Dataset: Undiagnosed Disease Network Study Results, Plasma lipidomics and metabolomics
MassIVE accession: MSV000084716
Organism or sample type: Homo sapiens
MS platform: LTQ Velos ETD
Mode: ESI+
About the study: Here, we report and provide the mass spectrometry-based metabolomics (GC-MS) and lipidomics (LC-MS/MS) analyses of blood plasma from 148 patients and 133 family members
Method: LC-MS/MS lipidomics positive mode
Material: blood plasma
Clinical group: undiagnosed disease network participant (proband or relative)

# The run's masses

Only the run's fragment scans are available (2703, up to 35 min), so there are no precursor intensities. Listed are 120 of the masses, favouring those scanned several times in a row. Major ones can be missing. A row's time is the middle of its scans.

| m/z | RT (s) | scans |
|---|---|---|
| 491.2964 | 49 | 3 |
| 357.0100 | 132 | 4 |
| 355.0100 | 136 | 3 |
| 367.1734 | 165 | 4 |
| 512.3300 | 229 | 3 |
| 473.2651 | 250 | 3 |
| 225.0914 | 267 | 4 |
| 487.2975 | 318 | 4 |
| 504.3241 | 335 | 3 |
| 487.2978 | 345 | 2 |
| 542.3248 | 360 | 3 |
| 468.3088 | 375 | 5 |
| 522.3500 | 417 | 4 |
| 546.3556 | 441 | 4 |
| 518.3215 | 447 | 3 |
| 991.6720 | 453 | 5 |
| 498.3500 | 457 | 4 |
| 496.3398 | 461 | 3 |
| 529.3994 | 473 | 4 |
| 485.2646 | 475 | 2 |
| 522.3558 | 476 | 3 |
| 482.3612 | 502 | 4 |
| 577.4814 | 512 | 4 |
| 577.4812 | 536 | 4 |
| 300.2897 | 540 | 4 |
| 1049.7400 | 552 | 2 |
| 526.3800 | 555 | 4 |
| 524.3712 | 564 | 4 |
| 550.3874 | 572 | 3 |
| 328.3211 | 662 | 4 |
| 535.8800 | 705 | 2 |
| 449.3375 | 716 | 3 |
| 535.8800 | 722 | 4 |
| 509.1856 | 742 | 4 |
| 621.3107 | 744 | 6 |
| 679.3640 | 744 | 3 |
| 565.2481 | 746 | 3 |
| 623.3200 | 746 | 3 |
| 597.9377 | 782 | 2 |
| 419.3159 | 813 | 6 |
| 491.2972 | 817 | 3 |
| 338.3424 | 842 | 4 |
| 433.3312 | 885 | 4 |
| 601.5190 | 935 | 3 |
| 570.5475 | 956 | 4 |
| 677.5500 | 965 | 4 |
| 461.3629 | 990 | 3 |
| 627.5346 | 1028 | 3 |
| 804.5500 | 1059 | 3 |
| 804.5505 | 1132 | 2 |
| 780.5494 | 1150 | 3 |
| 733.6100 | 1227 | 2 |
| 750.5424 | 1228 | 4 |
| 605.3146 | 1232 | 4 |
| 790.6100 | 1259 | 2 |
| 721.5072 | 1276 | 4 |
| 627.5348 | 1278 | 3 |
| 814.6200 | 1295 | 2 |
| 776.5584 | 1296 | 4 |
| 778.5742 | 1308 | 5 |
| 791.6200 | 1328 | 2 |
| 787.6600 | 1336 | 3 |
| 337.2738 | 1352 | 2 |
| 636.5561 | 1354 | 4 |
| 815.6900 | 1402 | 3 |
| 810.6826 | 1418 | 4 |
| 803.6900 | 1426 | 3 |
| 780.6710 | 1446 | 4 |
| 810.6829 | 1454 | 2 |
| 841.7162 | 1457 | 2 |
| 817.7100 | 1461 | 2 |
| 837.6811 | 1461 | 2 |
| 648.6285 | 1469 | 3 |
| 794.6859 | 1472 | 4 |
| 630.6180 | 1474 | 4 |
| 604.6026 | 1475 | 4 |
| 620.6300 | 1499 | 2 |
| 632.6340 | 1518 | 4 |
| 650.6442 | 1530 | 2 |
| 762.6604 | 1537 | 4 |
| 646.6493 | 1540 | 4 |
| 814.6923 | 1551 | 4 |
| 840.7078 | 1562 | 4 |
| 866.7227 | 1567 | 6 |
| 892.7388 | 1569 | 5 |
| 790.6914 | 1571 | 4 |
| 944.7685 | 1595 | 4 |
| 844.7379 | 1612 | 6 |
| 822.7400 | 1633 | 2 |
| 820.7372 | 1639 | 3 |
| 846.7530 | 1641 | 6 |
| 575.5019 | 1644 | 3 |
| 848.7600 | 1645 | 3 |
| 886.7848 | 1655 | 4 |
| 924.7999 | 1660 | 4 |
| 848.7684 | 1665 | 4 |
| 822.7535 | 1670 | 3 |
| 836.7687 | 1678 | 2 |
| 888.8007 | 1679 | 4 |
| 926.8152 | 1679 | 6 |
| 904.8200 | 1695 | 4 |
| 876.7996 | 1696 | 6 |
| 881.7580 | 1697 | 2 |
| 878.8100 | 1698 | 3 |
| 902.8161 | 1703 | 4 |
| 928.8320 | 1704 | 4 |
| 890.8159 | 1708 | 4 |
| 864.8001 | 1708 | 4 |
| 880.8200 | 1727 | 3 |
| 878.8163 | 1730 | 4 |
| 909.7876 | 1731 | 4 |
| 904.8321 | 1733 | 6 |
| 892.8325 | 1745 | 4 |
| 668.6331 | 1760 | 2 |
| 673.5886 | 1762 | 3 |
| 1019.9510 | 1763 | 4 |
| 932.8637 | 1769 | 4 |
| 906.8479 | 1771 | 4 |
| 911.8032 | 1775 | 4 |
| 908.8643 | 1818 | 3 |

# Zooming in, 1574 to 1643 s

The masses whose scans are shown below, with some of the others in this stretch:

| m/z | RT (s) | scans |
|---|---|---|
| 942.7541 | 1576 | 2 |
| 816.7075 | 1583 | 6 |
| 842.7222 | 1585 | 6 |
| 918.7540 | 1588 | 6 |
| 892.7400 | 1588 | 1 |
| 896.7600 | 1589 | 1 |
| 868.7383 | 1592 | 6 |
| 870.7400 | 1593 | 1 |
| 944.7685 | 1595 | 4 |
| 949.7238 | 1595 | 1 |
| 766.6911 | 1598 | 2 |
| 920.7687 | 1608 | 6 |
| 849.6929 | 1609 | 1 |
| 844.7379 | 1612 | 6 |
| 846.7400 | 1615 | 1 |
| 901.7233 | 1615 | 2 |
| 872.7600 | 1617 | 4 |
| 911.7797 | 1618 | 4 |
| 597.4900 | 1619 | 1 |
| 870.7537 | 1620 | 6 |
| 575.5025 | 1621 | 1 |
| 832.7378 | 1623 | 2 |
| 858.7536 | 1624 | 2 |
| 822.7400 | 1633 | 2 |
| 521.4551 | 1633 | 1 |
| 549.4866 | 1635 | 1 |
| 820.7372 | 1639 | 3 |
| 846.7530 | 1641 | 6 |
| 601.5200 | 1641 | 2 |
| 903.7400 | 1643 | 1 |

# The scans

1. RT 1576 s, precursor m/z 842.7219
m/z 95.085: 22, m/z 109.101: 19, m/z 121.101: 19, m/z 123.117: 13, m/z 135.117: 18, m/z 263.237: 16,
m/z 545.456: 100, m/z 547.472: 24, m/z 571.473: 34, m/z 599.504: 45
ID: Lipid: TG 50:5 (C53H92O6, [M+NH4]+).
Peaks:
- 599.504 = C39H67O4+
- 571.473 = C37H63O4+
- 547.472 = C35H63O4+
- 545.456 = C35H61O4+
- 263.237 = C18H31O+
- 135.117 = C10H15+
- 123.117 = C9H15+
- 121.101 = C9H13+
- 109.101 = C8H13+
- 95.085 = C7H11+

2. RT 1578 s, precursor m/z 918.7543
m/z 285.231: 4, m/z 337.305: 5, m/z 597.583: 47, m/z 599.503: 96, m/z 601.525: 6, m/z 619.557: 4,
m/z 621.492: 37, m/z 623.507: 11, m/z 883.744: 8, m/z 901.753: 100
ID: Composition C59H100NO6+; not identified further.
Peaks:
- 901.753 = C59H99NO5+•
- 623.507 = C41H67O4+
- 599.503 = C39H67O4+
- 597.583 = C38H77O4+

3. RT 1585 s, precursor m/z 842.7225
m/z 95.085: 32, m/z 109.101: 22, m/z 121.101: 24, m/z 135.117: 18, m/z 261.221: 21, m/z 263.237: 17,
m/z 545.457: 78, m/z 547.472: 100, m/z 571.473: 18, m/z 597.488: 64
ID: Lipid: TG 50:5 (C53H92O6, [M+NH4]+).
Peaks:
- 597.488 = C39H65O4+
- 571.473 = C37H63O4+
- 547.472 = C35H63O4+
- 545.457 = C35H61O4+
- 263.237 = C18H31O+
- 261.221 = C18H29O+
- 135.117 = C10H15+
- 121.101 = C9H13+
- 109.101 = C8H13+
- 95.085 = C7H11+

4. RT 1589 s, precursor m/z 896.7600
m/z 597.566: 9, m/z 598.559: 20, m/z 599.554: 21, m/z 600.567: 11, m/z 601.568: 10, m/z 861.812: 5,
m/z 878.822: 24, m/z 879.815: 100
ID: Tentative composition C57H100NO6+. The selected precursor is its M+2 isotope peak.

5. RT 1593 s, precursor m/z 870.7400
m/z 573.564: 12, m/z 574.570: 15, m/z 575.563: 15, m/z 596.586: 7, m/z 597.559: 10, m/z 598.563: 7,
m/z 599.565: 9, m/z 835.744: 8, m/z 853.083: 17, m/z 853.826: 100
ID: Tentative composition C55H98NO6+. The selected precursor is its M+2 isotope peak.

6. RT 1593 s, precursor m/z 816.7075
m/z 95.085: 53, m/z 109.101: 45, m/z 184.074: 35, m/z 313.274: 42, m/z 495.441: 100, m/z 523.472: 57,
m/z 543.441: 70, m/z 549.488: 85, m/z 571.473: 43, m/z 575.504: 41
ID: Level 3: TG 48:4 | C51H90O6 | [M+NH4]+.
Peaks:
- 575.504 = C37H67O4+
- 571.473 = C37H63O4+
- 549.488 = C35H65O4+
- 543.441 = C35H59O4+
- 523.472 = C33H63O4+
- 495.441 = C31H59O4+
- 313.274 = C19H37O3+
- 109.101 = C8H13+
- 95.085 = C7H11+

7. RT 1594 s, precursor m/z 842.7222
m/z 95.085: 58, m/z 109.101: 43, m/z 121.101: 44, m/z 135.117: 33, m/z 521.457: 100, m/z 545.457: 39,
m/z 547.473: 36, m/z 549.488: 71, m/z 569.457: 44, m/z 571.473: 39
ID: Lipid: TG 50:5 (C53H92O6, [M+NH4]+).
Peaks:
- 571.473 = C37H63O4+
- 569.457 = C37H61O4+
- 549.488 = C35H65O4+
- 547.473 = C35H63O4+
- 545.457 = C35H61O4+
- 521.457 = C33H61O4+
- 135.117 = C10H15+
- 121.101 = C9H13+
- 109.101 = C8H13+
- 95.085 = C7H11+

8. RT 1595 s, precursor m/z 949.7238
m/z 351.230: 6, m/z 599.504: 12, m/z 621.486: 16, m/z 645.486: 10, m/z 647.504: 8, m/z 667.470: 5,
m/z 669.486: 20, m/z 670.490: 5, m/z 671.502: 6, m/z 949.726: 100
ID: C61H98NaO6+; most likely C61H98O6 as [M+Na]+. No structure assigned. Class: Glycerolipids.
Peaks:
- 949.726 = C61H98NaO6+ (precursor)
- 351.230 = C22H32NaO2+

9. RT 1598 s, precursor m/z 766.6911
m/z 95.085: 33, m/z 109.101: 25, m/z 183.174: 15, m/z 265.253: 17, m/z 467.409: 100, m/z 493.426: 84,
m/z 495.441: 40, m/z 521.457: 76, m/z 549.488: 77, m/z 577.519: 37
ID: [M+NH4]+ of TG 44:1, C47H88O6 (rule-based lipid annotation).
Peaks:
- 577.519 = C37H69O4+ (loss of C10H23NO2)
- 549.488 = C35H65O4+
- 521.457 = C33H61O4+
- 495.441 = C31H59O4+
- 493.426 = C31H57O4+
- 467.409 = C29H55O4+
- 265.253 = C18H33O+
- 183.174 = C12H23O+
- 109.101 = C8H13+
- 95.085 = C7H11+

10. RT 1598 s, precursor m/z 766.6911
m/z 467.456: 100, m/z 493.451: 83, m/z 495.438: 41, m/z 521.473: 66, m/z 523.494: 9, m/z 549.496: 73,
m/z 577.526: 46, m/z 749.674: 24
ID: Composition C47H92NO6+; not identified further. This scan alone may not settle the call.

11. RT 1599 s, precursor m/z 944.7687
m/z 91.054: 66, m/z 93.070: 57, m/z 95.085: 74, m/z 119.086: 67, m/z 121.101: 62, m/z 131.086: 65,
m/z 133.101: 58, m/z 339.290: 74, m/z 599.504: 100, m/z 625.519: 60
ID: Elutes with scan 8, and the two masses fit one molecule, C61H98O6, as [M+Na]+ there and [M+NH4]+ here. Lipid: TG 58:10 (C61H98O6, [M+NH4]+).
Peaks:
- 625.519 = C41H69O4+
- 599.504 = C39H67O4+
- 339.290 = C21H39O3+
- 133.101 = C10H13+
- 131.086 = C10H11+
- 121.101 = C9H13+
- 119.086 = C9H11+
- 95.085 = C7H11+
- 93.070 = C7H9+
- 91.054 = C7H7+

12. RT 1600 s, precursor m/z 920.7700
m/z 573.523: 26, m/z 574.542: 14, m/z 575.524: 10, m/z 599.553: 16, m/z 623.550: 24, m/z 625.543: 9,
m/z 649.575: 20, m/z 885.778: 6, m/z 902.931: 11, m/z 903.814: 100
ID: Tentative composition C59H102NO6+. Much of the strong signal is not assigned to this ion.

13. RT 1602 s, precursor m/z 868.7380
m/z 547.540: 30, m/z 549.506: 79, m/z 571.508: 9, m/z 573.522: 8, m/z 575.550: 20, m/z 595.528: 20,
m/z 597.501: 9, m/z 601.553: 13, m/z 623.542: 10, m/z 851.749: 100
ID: Tentative composition C55H98NO6+.

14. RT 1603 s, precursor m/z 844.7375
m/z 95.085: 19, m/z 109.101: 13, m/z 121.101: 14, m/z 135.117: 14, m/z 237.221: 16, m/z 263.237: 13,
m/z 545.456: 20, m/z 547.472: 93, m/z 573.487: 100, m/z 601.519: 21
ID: [M+NH4]+ of TG 50:4, C53H94O6 (rule-based lipid annotation).
Peaks:
- 601.519 = C39H69O4+
- 573.487 = C37H65O4+
- 547.472 = C35H63O4+
- 545.456 = C35H61O4+
- 263.237 = C18H31O+
- 237.221 = C16H29O+
- 135.117 = C10H15+
- 121.101 = C9H13+
- 109.101 = C8H13+
- 95.085 = C7H11+

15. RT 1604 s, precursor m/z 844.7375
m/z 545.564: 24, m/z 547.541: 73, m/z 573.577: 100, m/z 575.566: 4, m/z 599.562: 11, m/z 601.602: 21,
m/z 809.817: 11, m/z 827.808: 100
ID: Composition C53H98NO6+; not identified further. This scan alone may not settle the call.

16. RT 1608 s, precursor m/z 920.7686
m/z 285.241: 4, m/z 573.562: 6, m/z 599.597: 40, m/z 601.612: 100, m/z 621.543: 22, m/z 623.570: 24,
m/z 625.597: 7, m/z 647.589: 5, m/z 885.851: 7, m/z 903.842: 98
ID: Tentative composition C59H102NO6+.

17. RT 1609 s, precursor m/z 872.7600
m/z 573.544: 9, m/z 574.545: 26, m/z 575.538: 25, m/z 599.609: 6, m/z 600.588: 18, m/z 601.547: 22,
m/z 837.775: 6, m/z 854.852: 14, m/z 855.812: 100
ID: Tentative composition C55H100NO6+. The selected precursor is its M+2 isotope peak.

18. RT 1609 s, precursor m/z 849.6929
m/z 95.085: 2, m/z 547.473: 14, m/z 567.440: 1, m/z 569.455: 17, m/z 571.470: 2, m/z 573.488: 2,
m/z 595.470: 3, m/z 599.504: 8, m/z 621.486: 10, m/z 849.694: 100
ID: Appears at about the same time as scan 14, and together they fit one molecule, C53H94O6, as [M+NH4]+ there and [M+Na]+ here. The ion is then C53H94NaO6+.
Peaks:
- 849.694 = C53H94NaO6+ (precursor)
- 621.486 = C39H66NaO4+
- 95.085 = C7H11+

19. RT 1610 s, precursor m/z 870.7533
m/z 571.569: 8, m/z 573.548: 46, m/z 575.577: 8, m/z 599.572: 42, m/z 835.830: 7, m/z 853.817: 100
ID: Composition C55H100NO6+; not identified further. This scan alone may not settle the call. Much of the strong signal is not assigned to this ion.

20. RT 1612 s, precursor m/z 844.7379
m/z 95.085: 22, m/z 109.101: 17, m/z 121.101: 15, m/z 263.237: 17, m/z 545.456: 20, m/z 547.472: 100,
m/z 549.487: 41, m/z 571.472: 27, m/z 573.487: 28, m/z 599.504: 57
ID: Lipid: TG 50:4 (C53H94O6, [M+NH4]+).
Peaks:
- 599.504 = C39H67O4+
- 573.487 = C37H65O4+
- 571.472 = C37H63O4+
- 549.487 = C35H65O4+
- 547.472 = C35H63O4+
- 545.456 = C35H61O4+
- 263.237 = C18H31O+
- 121.101 = C9H13+
- 109.101 = C8H13+
- 95.085 = C7H11+

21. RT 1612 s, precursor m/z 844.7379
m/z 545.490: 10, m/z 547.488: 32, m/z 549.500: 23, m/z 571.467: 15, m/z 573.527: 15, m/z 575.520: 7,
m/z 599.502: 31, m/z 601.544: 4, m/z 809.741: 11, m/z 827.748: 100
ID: Composition C53H98NO6+; not identified further. This scan alone may not settle the call.

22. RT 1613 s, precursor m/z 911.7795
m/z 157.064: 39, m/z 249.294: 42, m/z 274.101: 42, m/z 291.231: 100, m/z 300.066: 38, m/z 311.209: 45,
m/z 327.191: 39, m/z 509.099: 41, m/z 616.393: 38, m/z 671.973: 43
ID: Tentative composition C57H103N2O6+. This ion alone may not settle the call.

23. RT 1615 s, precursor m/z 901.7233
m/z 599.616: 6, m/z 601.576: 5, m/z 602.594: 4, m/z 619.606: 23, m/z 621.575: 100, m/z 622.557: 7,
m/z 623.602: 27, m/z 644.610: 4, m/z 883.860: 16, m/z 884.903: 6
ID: Composition C57H98NaO6+; not identified further. This scan alone may not settle the call.

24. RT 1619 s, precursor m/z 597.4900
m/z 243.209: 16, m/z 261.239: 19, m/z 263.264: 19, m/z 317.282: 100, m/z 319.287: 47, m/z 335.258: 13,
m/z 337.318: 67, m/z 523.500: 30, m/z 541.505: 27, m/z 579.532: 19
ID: Tentative composition C39H65O4+. This scan alone may not settle the call.

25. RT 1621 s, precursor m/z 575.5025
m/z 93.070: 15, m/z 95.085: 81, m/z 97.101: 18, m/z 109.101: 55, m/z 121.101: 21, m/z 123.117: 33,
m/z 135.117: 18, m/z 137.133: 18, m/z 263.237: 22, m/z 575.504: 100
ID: Composition C37H67O4+; not identified further. Class: Glycerolipids.
Peaks:
- 575.504 = C37H67O4+ (precursor)
- 263.237 = C18H31O+
- 137.133 = C10H17+
- 135.117 = C10H15+
- 123.117 = C9H15+
- 121.101 = C9H13+
- 109.101 = C8H13+
- 97.101 = C7H13+
- 95.085 = C7H11+
- 93.070 = C7H9+

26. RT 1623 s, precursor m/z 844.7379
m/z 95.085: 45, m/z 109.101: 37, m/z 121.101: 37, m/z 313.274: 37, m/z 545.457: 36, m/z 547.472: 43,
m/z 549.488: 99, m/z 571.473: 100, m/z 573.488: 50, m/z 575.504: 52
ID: [M+NH4]+ of TG 50:4, C53H94O6 (rule-based lipid annotation). Only the total of carbons and double bonds is known.
Peaks:
- 575.504 = C37H67O4+
- 573.488 = C37H65O4+
- 571.473 = C37H63O4+
- 549.488 = C35H65O4+
- 547.472 = C35H63O4+
- 545.457 = C35H61O4+
- 313.274 = C19H37O3+
- 121.101 = C9H13+
- 109.101 = C8H13+
- 95.085 = C7H11+

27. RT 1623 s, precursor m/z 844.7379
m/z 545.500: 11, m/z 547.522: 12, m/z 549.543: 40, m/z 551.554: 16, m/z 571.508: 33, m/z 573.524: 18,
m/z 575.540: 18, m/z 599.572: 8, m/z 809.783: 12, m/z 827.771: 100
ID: Tentative composition C53H98NO6+.

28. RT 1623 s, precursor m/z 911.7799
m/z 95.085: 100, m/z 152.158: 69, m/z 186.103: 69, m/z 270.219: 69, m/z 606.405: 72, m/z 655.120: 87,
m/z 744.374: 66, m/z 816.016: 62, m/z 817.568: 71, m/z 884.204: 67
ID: Tentative composition C57H103N2O6+. This ion alone may not settle the call.

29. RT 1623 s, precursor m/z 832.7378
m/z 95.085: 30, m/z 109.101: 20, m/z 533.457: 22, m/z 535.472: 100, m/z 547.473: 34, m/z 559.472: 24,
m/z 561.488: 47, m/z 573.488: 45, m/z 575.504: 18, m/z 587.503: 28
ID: triacylglycerol; TG 49:3; C52H94O6; [M+NH4]+.
Peaks:
- 587.503 = C38H67O4+
- 575.504 = C37H67O4+
- 573.488 = C37H65O4+
- 561.488 = C36H65O4+
- 559.472 = C36H63O4+
- 547.473 = C35H63O4+
- 535.472 = C34H63O4+
- 533.457 = C34H61O4+
- 109.101 = C8H13+
- 95.085 = C7H11+

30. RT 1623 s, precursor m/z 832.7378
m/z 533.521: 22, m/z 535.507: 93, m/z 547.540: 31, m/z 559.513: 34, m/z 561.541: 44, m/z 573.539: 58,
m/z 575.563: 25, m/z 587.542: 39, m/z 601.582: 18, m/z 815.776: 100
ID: Composition C52H98NO6+; not identified further. This scan alone may not settle the call.

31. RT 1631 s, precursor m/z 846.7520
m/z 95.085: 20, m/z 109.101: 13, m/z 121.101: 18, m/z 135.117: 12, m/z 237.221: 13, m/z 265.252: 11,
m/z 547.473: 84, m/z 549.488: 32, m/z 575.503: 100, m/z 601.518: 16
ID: Lipid: TG 50:3 (C53H96O6, [M+NH4]+).
Peaks:
- 601.518 = C39H69O4+
- 575.503 = C37H67O4+
- 549.488 = C35H65O4+
- 547.473 = C35H63O4+
- 265.252 = C18H33O+
- 237.221 = C16H29O+
- 135.117 = C10H15+
- 121.101 = C9H13+
- 109.101 = C8H13+
- 95.085 = C7H11+

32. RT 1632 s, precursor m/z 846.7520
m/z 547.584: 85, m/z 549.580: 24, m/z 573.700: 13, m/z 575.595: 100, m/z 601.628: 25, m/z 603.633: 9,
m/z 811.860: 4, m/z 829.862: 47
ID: Tentative composition C53H100NO6+. This scan alone may not settle the call.

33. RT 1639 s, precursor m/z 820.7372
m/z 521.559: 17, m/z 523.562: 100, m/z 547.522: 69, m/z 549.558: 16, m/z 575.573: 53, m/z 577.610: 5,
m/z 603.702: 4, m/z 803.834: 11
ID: Tentative composition C51H98NO6+. This scan alone may not settle the call.

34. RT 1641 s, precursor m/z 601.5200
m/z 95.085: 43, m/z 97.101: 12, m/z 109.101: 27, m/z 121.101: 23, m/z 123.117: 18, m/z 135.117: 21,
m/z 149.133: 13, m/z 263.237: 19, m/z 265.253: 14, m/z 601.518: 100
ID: C39H69O4+; most likely C39H70O5 as [M+H-H2O]+. No structure assigned.
Peaks:
- 601.518 = C39H69O4+ (precursor)
- 265.253 = C18H33O+
- 263.237 = C18H31O+
- 149.133 = C11H17+
- 135.117 = C10H15+
- 123.117 = C9H15+
- 121.101 = C9H13+
- 109.101 = C8H13+
- 97.101 = C7H13+
- 95.085 = C7H11+

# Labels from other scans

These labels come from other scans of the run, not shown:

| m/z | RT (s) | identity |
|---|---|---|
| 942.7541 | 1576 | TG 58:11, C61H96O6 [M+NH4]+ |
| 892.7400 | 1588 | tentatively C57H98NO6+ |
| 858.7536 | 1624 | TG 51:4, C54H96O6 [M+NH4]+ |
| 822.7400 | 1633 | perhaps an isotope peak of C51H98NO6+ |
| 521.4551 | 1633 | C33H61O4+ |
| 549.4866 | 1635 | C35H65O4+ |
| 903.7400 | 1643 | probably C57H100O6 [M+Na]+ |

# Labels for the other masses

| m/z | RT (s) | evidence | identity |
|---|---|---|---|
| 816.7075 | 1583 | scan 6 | TG 48:4, C51H90O6 [M+NH4]+ |
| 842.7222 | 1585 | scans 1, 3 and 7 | TG 50:5, C53H92O6 [M+NH4]+ |
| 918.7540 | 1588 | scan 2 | C59H100NO6+ |
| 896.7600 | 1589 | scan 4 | perhaps an isotope peak of C57H100NO6+ |
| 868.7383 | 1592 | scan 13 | tentatively C55H98NO6+ |
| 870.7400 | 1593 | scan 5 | perhaps an isotope peak of C55H98NO6+ |
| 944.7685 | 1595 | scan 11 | TG 58:10, C61H98O6 [M+NH4]+ |
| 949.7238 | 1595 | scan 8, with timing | probably [M+Na]+ of the molecule that gives 944.7685 (TG 58:10) |
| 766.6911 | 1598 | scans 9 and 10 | TG 44:1, C47H88O6 [M+NH4]+ |
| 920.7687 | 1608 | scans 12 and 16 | tentatively C59H102NO6+ (the spectrum may be mixed) |
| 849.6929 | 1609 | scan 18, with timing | probably [M+Na]+ of the molecule that gives 844.7379 (TG 50:4) |
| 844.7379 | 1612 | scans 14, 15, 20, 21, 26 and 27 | TG 50:4, C53H94O6 [M+NH4]+ |
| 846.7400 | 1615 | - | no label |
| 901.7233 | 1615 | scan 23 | probably C57H98NaO6+ |
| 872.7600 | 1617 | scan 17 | perhaps an isotope peak of C55H100NO6+ |
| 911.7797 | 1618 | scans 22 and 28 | tentatively C57H103N2O6+ |
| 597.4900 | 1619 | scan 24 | tentatively C39H65O4+ |
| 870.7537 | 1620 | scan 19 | probably C55H100NO6+ (the spectrum may be mixed) |
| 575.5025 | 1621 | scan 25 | C37H67O4+ |
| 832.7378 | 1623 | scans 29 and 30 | TG 49:3, C52H94O6 [M+NH4]+ |
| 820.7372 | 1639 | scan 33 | tentatively C51H98NO6+ |
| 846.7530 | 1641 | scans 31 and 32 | TG 50:3, C53H96O6 [M+NH4]+ |
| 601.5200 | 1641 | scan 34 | probably C39H70O5 [M+H-H2O]+ |

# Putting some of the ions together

- At 1595 s, 2 masses probably come from one molecule, TG 58:10 (C61H98O6): 944.7685 [M+NH4]+ and 949.7238 [M+Na]+.
- At 1612 s, 2 masses probably come from one molecule, TG 50:4 (C53H94O6): 844.7379 [M+NH4]+ and 849.6929 [M+Na]+.